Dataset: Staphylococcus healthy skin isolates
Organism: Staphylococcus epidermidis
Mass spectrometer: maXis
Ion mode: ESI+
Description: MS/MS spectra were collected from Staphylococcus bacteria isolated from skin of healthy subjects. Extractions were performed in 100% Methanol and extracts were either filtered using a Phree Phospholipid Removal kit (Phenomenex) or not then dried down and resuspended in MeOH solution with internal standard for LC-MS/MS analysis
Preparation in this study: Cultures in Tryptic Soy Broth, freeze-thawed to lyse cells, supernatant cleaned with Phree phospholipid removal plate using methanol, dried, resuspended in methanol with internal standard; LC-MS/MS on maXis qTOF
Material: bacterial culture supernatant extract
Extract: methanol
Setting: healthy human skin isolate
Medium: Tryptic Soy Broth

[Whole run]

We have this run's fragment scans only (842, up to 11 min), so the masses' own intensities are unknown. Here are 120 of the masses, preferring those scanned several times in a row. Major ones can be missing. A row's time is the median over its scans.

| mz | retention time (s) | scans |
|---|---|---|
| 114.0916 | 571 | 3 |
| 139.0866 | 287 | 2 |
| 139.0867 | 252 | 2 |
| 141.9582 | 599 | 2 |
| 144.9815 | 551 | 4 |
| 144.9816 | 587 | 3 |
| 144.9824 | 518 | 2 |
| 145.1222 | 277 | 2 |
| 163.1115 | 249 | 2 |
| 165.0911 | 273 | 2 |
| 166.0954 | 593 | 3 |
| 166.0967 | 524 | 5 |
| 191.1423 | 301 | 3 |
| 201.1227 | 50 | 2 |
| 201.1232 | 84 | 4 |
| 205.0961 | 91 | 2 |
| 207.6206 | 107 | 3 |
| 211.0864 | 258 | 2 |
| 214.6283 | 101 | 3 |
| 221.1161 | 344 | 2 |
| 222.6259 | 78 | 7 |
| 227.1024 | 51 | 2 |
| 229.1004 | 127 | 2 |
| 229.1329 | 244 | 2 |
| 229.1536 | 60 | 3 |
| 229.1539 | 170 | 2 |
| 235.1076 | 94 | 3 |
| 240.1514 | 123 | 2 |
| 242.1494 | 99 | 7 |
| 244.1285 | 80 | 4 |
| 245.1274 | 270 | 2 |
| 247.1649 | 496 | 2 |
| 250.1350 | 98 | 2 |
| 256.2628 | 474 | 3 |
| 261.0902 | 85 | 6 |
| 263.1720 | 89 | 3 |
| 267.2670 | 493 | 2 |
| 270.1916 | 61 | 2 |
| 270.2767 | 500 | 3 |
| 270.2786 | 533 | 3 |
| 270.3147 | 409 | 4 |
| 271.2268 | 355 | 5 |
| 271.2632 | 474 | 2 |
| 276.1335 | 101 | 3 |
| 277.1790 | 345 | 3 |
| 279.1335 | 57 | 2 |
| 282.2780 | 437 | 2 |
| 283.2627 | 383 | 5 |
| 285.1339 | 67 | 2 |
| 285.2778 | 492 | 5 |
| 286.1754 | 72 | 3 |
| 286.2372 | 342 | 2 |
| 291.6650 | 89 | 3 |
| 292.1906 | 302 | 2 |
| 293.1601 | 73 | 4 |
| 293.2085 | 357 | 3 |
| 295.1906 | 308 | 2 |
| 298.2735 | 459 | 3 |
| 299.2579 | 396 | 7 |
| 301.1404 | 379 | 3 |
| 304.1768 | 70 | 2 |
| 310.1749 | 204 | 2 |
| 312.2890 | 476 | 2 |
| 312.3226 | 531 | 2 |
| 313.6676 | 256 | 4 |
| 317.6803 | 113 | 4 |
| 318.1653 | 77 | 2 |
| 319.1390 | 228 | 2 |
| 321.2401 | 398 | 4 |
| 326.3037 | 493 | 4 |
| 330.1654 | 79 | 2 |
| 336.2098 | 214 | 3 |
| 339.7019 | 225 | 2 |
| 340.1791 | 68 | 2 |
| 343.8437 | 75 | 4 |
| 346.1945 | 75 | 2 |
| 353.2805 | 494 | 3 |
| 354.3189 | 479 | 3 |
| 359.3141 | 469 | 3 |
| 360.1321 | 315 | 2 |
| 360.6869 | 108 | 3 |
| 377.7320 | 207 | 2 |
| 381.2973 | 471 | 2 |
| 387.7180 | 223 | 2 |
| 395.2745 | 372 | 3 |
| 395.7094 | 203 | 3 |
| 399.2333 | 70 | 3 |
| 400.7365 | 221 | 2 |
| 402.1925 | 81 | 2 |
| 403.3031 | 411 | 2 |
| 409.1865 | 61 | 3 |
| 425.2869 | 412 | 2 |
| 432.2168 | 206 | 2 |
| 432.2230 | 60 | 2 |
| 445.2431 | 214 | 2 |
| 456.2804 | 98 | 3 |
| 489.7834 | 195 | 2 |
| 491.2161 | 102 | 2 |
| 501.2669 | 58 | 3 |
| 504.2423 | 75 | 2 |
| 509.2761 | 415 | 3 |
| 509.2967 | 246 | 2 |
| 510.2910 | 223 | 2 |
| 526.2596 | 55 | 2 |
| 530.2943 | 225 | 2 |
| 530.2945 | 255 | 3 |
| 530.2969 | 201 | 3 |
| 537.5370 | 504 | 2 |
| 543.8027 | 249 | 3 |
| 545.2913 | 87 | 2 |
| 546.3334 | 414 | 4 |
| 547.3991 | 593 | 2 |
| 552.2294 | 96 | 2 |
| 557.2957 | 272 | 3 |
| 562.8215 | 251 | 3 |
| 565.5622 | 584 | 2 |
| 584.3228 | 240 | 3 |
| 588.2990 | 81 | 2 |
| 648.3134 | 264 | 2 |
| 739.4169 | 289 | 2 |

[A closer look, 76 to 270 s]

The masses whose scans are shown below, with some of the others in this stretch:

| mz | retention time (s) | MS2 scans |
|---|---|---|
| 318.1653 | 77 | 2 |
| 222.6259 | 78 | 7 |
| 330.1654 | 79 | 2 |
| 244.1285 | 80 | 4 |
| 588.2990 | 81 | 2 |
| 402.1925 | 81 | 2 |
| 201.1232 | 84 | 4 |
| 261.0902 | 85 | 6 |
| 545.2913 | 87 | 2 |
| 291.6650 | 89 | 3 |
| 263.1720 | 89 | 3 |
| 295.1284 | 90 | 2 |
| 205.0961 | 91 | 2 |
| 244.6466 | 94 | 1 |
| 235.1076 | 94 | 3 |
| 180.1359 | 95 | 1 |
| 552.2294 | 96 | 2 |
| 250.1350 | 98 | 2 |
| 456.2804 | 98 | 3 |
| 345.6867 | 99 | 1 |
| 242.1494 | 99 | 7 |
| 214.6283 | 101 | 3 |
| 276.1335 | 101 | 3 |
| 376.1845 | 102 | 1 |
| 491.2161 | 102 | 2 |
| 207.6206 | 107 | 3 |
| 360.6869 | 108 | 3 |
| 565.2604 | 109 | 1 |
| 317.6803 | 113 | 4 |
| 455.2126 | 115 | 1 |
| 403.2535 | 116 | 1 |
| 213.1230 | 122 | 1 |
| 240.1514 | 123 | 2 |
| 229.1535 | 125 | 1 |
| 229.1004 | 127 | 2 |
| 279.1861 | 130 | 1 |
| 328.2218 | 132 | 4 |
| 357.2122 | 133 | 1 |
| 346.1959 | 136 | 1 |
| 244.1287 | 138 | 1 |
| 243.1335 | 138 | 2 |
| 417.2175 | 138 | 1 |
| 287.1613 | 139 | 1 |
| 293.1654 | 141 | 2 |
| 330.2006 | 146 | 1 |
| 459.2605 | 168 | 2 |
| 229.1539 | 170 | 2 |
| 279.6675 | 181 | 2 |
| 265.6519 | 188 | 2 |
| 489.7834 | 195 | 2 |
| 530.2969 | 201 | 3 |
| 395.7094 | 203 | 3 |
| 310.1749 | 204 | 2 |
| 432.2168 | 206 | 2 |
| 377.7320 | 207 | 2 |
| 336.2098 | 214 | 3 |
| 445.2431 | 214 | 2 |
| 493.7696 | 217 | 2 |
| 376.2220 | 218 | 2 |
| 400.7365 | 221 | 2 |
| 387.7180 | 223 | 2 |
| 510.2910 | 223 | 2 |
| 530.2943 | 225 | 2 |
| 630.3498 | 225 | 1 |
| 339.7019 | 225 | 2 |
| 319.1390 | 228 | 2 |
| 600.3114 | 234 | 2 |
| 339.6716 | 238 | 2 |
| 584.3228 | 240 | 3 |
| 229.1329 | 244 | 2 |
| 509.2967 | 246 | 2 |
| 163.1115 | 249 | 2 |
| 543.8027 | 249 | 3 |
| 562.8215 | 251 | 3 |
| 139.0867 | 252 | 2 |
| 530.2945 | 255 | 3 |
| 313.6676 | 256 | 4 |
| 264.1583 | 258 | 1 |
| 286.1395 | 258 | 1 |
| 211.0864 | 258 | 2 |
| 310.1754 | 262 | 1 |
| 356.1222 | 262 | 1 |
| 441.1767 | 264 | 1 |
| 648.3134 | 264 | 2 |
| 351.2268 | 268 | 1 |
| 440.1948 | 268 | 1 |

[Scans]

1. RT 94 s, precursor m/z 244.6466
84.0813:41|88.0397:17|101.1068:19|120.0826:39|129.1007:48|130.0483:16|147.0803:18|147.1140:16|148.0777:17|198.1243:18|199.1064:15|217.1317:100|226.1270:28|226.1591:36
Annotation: Not annotated.

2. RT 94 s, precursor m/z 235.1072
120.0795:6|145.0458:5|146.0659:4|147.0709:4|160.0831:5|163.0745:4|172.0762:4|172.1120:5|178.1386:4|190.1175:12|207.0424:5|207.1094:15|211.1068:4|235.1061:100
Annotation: Best ion formula, uncertain: C12H15N2O3+. This scan alone may not settle the call.

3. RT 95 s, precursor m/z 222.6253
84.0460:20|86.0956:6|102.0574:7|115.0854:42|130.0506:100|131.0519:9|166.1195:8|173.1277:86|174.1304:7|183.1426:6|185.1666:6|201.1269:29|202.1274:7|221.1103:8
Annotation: Not annotated.

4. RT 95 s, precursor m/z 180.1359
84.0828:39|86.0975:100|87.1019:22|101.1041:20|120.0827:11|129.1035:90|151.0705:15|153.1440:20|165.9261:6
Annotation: Best ion formula, uncertain: C11H18NO+. This scan alone may not settle the call. Some main peaks are unassigned, so the spectrum may be mixed.

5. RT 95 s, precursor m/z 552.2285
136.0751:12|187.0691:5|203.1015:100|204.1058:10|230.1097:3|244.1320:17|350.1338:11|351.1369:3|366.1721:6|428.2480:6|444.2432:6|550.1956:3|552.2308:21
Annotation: Ion C24H34N5O10+, likely [M+H]+ of C24H33N5O10; structure open. This scan alone may not settle the call.
Structure candidates for C24H33N5O10 [M+H]+, most likely first: CC(NC(=O)C(N)CC(=O)O)C(=O)NC(Cc1ccc(O)cc1)C(=O)N1CCCC1C(=O)NC(CO)C(=O)O, p=0.49 | other, p=0.51
Fragment ions: 552.2308 C24H34N5O10+ precursor | 244.1320 C15H18NO2+ | 203.1015 C8H15N2O4+ | 136.0751 C8H10NO+

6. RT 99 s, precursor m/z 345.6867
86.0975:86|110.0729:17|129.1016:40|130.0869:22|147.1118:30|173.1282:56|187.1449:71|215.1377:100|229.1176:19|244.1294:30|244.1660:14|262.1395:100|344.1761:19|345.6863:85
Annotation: By mass alone: 86.0975 C5H12N+. Possible markers: 86.0975 (leucine or isoleucine immonium).

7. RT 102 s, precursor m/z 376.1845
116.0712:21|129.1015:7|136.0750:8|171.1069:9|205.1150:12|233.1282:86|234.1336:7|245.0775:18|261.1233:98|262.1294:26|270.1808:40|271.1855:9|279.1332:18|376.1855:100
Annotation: [M+H]+ of C19H25N3O5; a weak lead is Pro-Tyr-Pro, O=C(NC(Cc1ccc(O)cc1)C(=O)N1CCCC1C(=O)O)C1CCCN1 or something close to it.
Fragment ions: 376.1855 C19H26N3O5+ precursor | 279.1332 C14H19N2O4+ | 261.1233 C14H17N2O3+ | 233.1282 C13H17N2O2+ | 136.0750 C8H10NO+ | 129.1015 C6H13N2O+ | 116.0712 C5H10NO2+

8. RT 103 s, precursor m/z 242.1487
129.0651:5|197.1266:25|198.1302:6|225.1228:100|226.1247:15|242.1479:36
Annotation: Likely CC(C)CC1NC(=O)C(CCC(N)=O)NC1=O or a close isomer (C11H19N3O3, [M+H]+). Class: Carboxylic acids and derivatives.
Fragment ions: 242.1479 C11H20N3O3+ precursor | 225.1228 C11H17N2O3+ | 197.1266 C10H17N2O2+ | 129.0651 C5H9N2O2+

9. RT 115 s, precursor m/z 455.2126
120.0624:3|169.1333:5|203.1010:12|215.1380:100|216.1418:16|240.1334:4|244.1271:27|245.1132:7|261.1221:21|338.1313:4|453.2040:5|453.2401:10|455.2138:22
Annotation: Ion C20H31N4O8+, likely [M+H]+ of C20H30N4O8; structure open. This scan alone may not settle the call.
Structure candidates for C20H30N4O8 [M+H]+, most likely first: CC(C)C(NC(=O)C1CCCN1C(=O)C(CCC(=O)O)NC(=O)C1CCC(=O)N1)C(=O)O (in silico), p=0.13 | other, p=0.87
Fragment ions: 455.2138 C20H31N4O8+ precursor | 245.1132 C10H17N2O5+ | 244.1271 C10H18N3O4+ | 215.1380 C10H19N2O3+ | 203.1010 C8H15N2O4+ | 169.1333 C9H17N2O+

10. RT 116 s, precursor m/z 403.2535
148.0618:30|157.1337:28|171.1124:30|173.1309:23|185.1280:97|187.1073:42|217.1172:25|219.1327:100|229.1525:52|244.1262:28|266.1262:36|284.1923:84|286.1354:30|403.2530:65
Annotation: Ion C18H35N4O6+, likely [M+H]+ of C18H34N4O6; structure open. This scan alone may not settle the call.
Fragment ions: 403.2530 C18H35N4O6+ precursor | 244.1262 C10H18N3O4+ | 229.1525 C11H21N2O3+ | 219.1327 C9H19N2O4+ | 217.1172 C9H17N2O4+ | 187.1073 C8H15N2O3+ | 185.1280 C9H17N2O2+ | 173.1309 C13H17+ | 171.1124 C8H15N2O2+ | 157.1337 C8H17N2O+ | 148.0618 C5H10NO4+

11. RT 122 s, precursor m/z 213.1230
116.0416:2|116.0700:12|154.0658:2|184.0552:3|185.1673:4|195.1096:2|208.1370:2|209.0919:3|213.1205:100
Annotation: Best ion formula, uncertain: C10H17N2O3+.

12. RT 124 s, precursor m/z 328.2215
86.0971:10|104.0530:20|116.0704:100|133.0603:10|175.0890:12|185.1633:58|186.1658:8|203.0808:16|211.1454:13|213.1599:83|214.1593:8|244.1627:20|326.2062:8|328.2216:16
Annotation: [M+H]+ of C16H29N3O4; a weak lead is Ile-Val-Pro, CCC(C)C(N)C(=O)NC(C(=O)N1CCCC1C(=O)O)C(C)C or something close to it.
Structure candidates for C16H29N3O4 [M+H]+, most likely first: Ile-Val-Pro, CCC(C)C(N)C(=O)NC(C(=O)N1CCCC1C(=O)O)C(C)C, p=0.07 | Val-Leu-Pro, CC(C)CC(NC(=O)C(N)C(C)C)C(=O)N1CCCC1C(=O)O, p=0.06 | Leu-Val-Pro, CC(C)CC(N)C(=O)NC(C(=O)N1CCCC1C(=O)O)C(C)C, p=0.06 | Val-Ile-Pro, CCC(C)C(NC(=O)C(N)C(C)C)C(=O)N1CCCC1C(=O)O, p=0.06 | other, p=0.75
Fragment ions: 328.2216 C16H30N3O4+ precursor | 244.1627 C11H22N3O3+ | 214.1593 C15H20N+ | 213.1599 C11H21N2O2+ | 211.1454 C11H19N2O2+ | 185.1633 C10H21N2O+ | 133.0603 C4H9N2O3+ | 116.0704 C5H10NO2+ | 86.0971 C5H12N+

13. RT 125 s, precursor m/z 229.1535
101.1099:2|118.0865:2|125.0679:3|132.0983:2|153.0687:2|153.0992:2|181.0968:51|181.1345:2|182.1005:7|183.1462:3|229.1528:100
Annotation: Best ion formula, uncertain: C11H21N2O3+. Class: Carboxylic acids and derivatives. This scan alone may not settle the call.
Fragment ions: 229.1528 C11H21N2O3+ precursor | 181.1345 C10H17N2O+ | 181.0968 C9H13N2O2+ | 118.0865 C5H12NO2+

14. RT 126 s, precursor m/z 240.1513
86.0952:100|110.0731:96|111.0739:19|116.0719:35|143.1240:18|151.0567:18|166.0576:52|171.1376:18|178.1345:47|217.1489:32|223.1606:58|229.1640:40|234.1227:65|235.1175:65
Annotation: By mass alone: 86.0952 C5H12N+. Possible markers: 86.0952 (leucine or isoleucine immonium).

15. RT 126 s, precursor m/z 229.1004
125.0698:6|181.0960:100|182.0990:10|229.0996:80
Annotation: [M+H]+ of C10H16N2O2S; a weak lead is cyclo(methionylpropyl), CSCCC1NC(=O)C2CCCN2C1=O or something close to it.
Fragment ions: 229.0996 C10H17N2O2S+ precursor | 181.0960 C9H13N2O2+ | 125.0698 C6H9N2O+

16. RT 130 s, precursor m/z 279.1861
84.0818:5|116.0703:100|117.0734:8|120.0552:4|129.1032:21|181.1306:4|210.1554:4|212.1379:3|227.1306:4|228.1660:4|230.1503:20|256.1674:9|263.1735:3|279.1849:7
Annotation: By mass alone: 116.0703 C5H10NO2+, 84.0818 C5H10N+.

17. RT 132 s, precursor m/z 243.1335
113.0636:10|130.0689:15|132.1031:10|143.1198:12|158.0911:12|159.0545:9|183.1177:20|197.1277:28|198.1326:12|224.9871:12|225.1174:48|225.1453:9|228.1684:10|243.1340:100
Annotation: Ion formula C11H19N2O4+; adduct and structure open. This scan alone may not settle the call. Some main peaks are unassigned, so the spectrum may be mixed.

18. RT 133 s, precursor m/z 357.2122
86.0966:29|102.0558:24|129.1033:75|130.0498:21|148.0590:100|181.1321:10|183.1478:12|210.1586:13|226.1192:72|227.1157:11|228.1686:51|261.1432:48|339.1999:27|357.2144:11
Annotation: Ion C16H29N4O5+, likely [M+H]+ of C16H28N4O5; structure open.
Structure candidates for C16H28N4O5 [M+H]+, most likely first: Pro-Gln-Ile, CCC(C)C(NC(=O)C(CCC(N)=O)NC(=O)C1CCCN1)C(=O)O, p=0.16 | other, p=0.84
Fragment ions: 357.2144 C16H29N4O5+ precursor | 339.1999 C16H27N4O4+ | 261.1432 C11H21N2O5+ | 228.1686 C11H22N3O2+ | 226.1192 C10H16N3O3+ | 210.1586 C11H20N3O+ | 183.1478 C10H19N2O+ | 181.1321 C10H17N2O+ | 130.0498 C5H8NO3+ | 129.1033 C6H13N2O+ | 102.0558 C4H8NO2+ | 86.0966 C5H12N+

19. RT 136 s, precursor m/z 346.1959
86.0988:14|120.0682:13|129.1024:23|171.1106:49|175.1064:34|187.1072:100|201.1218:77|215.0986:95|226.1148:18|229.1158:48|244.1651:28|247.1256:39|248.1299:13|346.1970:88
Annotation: Best ion formula, uncertain: C15H28N3O6+. This scan alone may not settle the call.
Structure candidates for C15H27N3O6 [M+H]+, most likely first: Leu-Asp-Val, CC(C)CC(N)C(=O)NC(CC(=O)O)C(=O)NC(C(=O)O)C(C)C, p=0.14 | Val-Asp-Leu, CC(C)CC(NC(=O)C(CC(=O)O)NC(=O)C(N)C(C)C)C(=O)O, p=0.09 | Val-Asp-Ile, CCC(C)C(NC(=O)C(CC(=O)O)NC(=O)C(N)C(C)C)C(=O)O, p=0.06 | other, p=0.71
Fragment ions: 346.1970 C15H28N3O6+ precursor | 247.1256 C10H19N2O5+ | 244.1651 C11H22N3O3+ | 229.1158 C10H17N2O4+ | 201.1218 C9H17N2O3+ | 187.1072 C8H15N2O3+ | 175.1064 C7H15N2O3+ | 171.1106 C8H15N2O2+ | 129.1024 C6H13N2O+

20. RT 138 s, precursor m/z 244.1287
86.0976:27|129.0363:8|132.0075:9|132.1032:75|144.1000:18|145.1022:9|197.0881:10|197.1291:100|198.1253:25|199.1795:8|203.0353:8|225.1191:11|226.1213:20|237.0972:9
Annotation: Ion formula C10H18N3O4+; adduct and structure open.
Fragment ions: 198.1253 C9H16N3O2+ | 144.1000 C7H14NO2+ | 132.1032 C6H14NO2+ | 86.0976 C5H12N+

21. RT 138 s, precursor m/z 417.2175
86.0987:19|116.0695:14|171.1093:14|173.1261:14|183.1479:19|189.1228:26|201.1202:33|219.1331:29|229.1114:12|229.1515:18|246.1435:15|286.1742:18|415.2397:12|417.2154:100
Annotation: Ion C18H33N4O5S+, likely [M+H]+ of C18H32N4O5S; structure open. This scan alone may not settle the call.
Fragment ions: 417.2154 C18H33N4O5S+ precursor | 286.1742 C13H24N3O4+ | 246.1435 C10H20N3O4+ | 229.1114 C9H17N4OS+ | 219.1331 C9H19N2O4+ | 189.1228 C8H17N2O3+ | 183.1479 C10H19N2O+ | 116.0695 C5H10NO2+

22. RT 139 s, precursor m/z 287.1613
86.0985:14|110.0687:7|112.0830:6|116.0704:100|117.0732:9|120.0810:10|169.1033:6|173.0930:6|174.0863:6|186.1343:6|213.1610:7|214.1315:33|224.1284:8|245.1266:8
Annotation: By mass alone: 116.0704 C5H10NO2+.

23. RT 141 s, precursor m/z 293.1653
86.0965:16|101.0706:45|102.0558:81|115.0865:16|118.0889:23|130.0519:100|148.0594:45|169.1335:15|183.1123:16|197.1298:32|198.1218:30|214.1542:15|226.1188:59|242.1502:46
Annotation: By mass alone: 115.0865 C5H11N2O+, 102.0558 C4H8NO2+, 101.0706 C4H9N2O+, 86.0965 C5H12N+. Possible markers: 86.0965 (leucine or isoleucine immonium).

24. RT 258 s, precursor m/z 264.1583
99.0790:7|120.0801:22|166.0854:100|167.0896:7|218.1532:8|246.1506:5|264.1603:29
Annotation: Formula C15H21NO3, ion [M+H]+. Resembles Phe-C6:0 (CCCCCC(=O)NC(Cc1ccccc1)C(=O)O) but not peak for peak; possibly an isomer.
Fragment ions: 264.1603 C15H22NO3+ precursor | 218.1532 C14H20NO+ | 166.0854 C9H12NO2+ | 120.0801 C8H10N+ | 99.0790 C6H11O+

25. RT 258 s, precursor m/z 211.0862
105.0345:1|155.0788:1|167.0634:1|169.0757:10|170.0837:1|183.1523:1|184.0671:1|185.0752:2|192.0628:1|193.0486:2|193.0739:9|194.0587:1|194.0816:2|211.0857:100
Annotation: Ion C13H11N2O+, likely [M+H]+ of C13H10N2O; structure open.
Fragment ions: 211.0857 C13H11N2O+ precursor | 194.0587 C13H8NO+ | 193.0739 C13H9N2+ | 169.0757 C11H9N2+ | 105.0345 C7H5O+

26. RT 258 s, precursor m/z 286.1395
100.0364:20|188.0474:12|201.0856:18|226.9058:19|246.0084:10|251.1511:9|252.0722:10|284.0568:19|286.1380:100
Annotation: Elutes with scan 24, and together they fit one molecule, C15H21NO3, as [M+H]+ there and [M+Na]+ here. From this scan alone: Best ion formula, uncertain: C12H20N3O5+. This scan alone may not settle the call.

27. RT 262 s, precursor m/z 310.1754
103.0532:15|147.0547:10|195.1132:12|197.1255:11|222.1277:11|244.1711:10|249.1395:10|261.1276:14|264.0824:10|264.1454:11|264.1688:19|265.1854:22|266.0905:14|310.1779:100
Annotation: Best ion formula, uncertain: C15H24N3O4+. Another ion of the same compound would help confirm this.

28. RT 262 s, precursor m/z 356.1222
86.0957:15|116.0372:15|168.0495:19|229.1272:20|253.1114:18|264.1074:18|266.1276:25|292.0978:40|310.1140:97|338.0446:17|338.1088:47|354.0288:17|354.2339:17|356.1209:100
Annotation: Formula candidates: C16H20F2N3O2S+, score 0.34. By mass alone: 86.0957 C5H12N+. Possible markers: 86.0957 (leucine or isoleucine immonium).

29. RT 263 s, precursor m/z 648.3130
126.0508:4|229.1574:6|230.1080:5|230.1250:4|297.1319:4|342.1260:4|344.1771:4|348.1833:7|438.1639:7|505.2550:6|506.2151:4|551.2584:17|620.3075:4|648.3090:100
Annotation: Ion C31H43N7NaO7+, likely [M+Na]+ of C31H43N7O7; structure open. Another ion of the same compound would help confirm this.

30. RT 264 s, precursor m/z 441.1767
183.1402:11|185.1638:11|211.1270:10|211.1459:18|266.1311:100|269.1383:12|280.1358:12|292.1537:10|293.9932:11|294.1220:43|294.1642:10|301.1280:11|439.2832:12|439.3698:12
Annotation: Formula candidates: C22H25N4O6+, score 0.10.

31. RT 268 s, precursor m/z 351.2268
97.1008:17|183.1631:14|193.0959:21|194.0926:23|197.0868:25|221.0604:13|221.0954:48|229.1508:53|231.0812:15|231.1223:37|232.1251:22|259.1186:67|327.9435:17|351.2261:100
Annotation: Ion formula C17H32N2NaO4+; adduct and structure open. Another ion of the same compound would help confirm this.

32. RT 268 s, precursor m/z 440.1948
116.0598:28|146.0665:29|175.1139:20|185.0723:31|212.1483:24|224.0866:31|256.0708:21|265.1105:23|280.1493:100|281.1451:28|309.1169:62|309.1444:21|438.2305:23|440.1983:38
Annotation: Ion C22H26N5O5+, likely [M+H]+ of C22H25N5O5; structure open. This scan alone may not settle the call.
Structure candidates for C22H25N5O5 [M+H]+, most likely first: CC(C)CC(NC(=O)c1cc2c(cn1)[nH]c1ccccc12)C(=O)NC(CC(N)=O)C(=O)O (in silico), p=0.13 | other, p=0.87
Fragment ions: 309.1169 C13H17N4O5+ | 265.1105 C15H13N4O+ | 256.0708 C13H10N3O3+ | 212.1483 C9H18N5O+ | 185.0723 C11H9N2O+

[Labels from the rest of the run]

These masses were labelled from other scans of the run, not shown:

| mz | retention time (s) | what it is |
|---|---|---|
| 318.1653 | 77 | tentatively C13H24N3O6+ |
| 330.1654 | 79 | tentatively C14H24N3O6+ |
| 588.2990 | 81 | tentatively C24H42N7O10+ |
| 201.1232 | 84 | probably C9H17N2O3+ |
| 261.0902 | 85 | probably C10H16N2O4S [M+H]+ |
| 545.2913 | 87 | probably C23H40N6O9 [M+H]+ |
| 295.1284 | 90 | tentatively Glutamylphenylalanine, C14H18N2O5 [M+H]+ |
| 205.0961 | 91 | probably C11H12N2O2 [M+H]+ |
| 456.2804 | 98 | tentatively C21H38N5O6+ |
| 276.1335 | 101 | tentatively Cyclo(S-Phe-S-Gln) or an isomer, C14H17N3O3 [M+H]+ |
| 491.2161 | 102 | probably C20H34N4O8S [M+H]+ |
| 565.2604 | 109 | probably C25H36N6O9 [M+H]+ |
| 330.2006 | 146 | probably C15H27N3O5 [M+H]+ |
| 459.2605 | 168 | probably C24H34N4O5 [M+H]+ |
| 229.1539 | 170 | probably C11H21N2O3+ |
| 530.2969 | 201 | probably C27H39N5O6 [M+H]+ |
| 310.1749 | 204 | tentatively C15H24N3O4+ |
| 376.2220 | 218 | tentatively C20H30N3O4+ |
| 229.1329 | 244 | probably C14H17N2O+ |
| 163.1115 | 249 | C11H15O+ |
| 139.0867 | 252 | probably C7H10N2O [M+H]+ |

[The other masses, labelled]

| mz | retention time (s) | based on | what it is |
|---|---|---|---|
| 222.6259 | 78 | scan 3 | not assigned |
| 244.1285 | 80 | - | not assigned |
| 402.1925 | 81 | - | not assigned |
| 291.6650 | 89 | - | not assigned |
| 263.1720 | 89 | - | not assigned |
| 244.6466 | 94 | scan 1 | not assigned |
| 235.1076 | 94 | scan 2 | tentatively C12H15N2O3+ |
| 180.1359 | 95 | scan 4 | tentatively C11H18NO+ (the spectrum may be mixed) |
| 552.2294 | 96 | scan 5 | probably C24H33N5O10 [M+H]+ |
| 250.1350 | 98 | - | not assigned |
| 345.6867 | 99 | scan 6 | not assigned |
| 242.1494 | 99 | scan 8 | likely CC(C)CC1NC(=O)C(CCC(N)=O)NC1=O or an isomer, C11H19N3O3 [M+H]+ |
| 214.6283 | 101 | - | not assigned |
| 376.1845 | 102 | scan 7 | tentatively Pro-Tyr-Pro or an isomer, C19H25N3O5 [M+H]+ |
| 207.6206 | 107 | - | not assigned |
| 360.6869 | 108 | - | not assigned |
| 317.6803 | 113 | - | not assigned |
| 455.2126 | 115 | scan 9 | probably C20H30N4O8 [M+H]+ |
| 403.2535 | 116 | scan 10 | probably C18H34N4O6 [M+H]+ |
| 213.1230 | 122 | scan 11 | tentatively C10H17N2O3+ |
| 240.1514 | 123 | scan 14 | not assigned |
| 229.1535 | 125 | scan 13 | tentatively C11H21N2O3+ |
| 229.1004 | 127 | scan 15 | tentatively cyclo(methionylpropyl) or an isomer, C10H16N2O2S [M+H]+ |
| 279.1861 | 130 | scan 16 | not assigned |
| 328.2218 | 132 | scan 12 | tentatively Ile-Val-Pro or an isomer, C16H29N3O4 [M+H]+ |
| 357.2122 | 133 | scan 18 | probably C16H28N4O5 [M+H]+ |
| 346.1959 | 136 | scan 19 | tentatively C15H28N3O6+ |
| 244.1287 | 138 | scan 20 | C10H18N3O4+ |
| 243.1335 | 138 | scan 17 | probably C11H19N2O4+ (the spectrum may be mixed) |
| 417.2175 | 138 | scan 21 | probably C18H32N4O5S [M+H]+ |
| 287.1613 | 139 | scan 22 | not assigned |
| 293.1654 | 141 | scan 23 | not assigned |
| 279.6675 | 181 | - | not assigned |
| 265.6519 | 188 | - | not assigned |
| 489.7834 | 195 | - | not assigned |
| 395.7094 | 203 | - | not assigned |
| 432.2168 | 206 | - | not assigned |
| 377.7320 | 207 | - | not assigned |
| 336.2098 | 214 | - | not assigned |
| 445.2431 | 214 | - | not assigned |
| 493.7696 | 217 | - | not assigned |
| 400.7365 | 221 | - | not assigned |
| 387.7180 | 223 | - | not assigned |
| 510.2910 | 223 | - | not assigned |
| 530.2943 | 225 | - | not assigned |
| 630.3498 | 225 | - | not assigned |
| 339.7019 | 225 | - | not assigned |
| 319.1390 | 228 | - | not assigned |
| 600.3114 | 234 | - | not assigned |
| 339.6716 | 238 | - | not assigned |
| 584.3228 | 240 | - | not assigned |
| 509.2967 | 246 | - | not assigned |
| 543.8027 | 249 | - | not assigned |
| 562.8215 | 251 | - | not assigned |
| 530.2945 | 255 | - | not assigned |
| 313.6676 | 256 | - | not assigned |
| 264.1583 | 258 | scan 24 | tentatively Phe-C6:0 or an isomer, C15H21NO3 [M+H]+ |
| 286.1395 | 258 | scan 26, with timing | tentatively C12H20N3O5+, though it may just be [M+Na]+ of the molecule that gives 264.1583 (tentatively Phe-C6:0 or an isomer) |
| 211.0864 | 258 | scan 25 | probably C13H10N2O [M+H]+ |
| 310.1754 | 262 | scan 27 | tentatively C15H24N3O4+ |
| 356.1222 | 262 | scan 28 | not assigned |
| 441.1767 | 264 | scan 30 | not assigned |
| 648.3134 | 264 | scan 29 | probably C31H43N7O7 [M+Na]+ |
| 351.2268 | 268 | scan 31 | probably C17H32N2NaO4+ |
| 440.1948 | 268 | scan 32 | probably C22H25N5O5 [M+H]+ |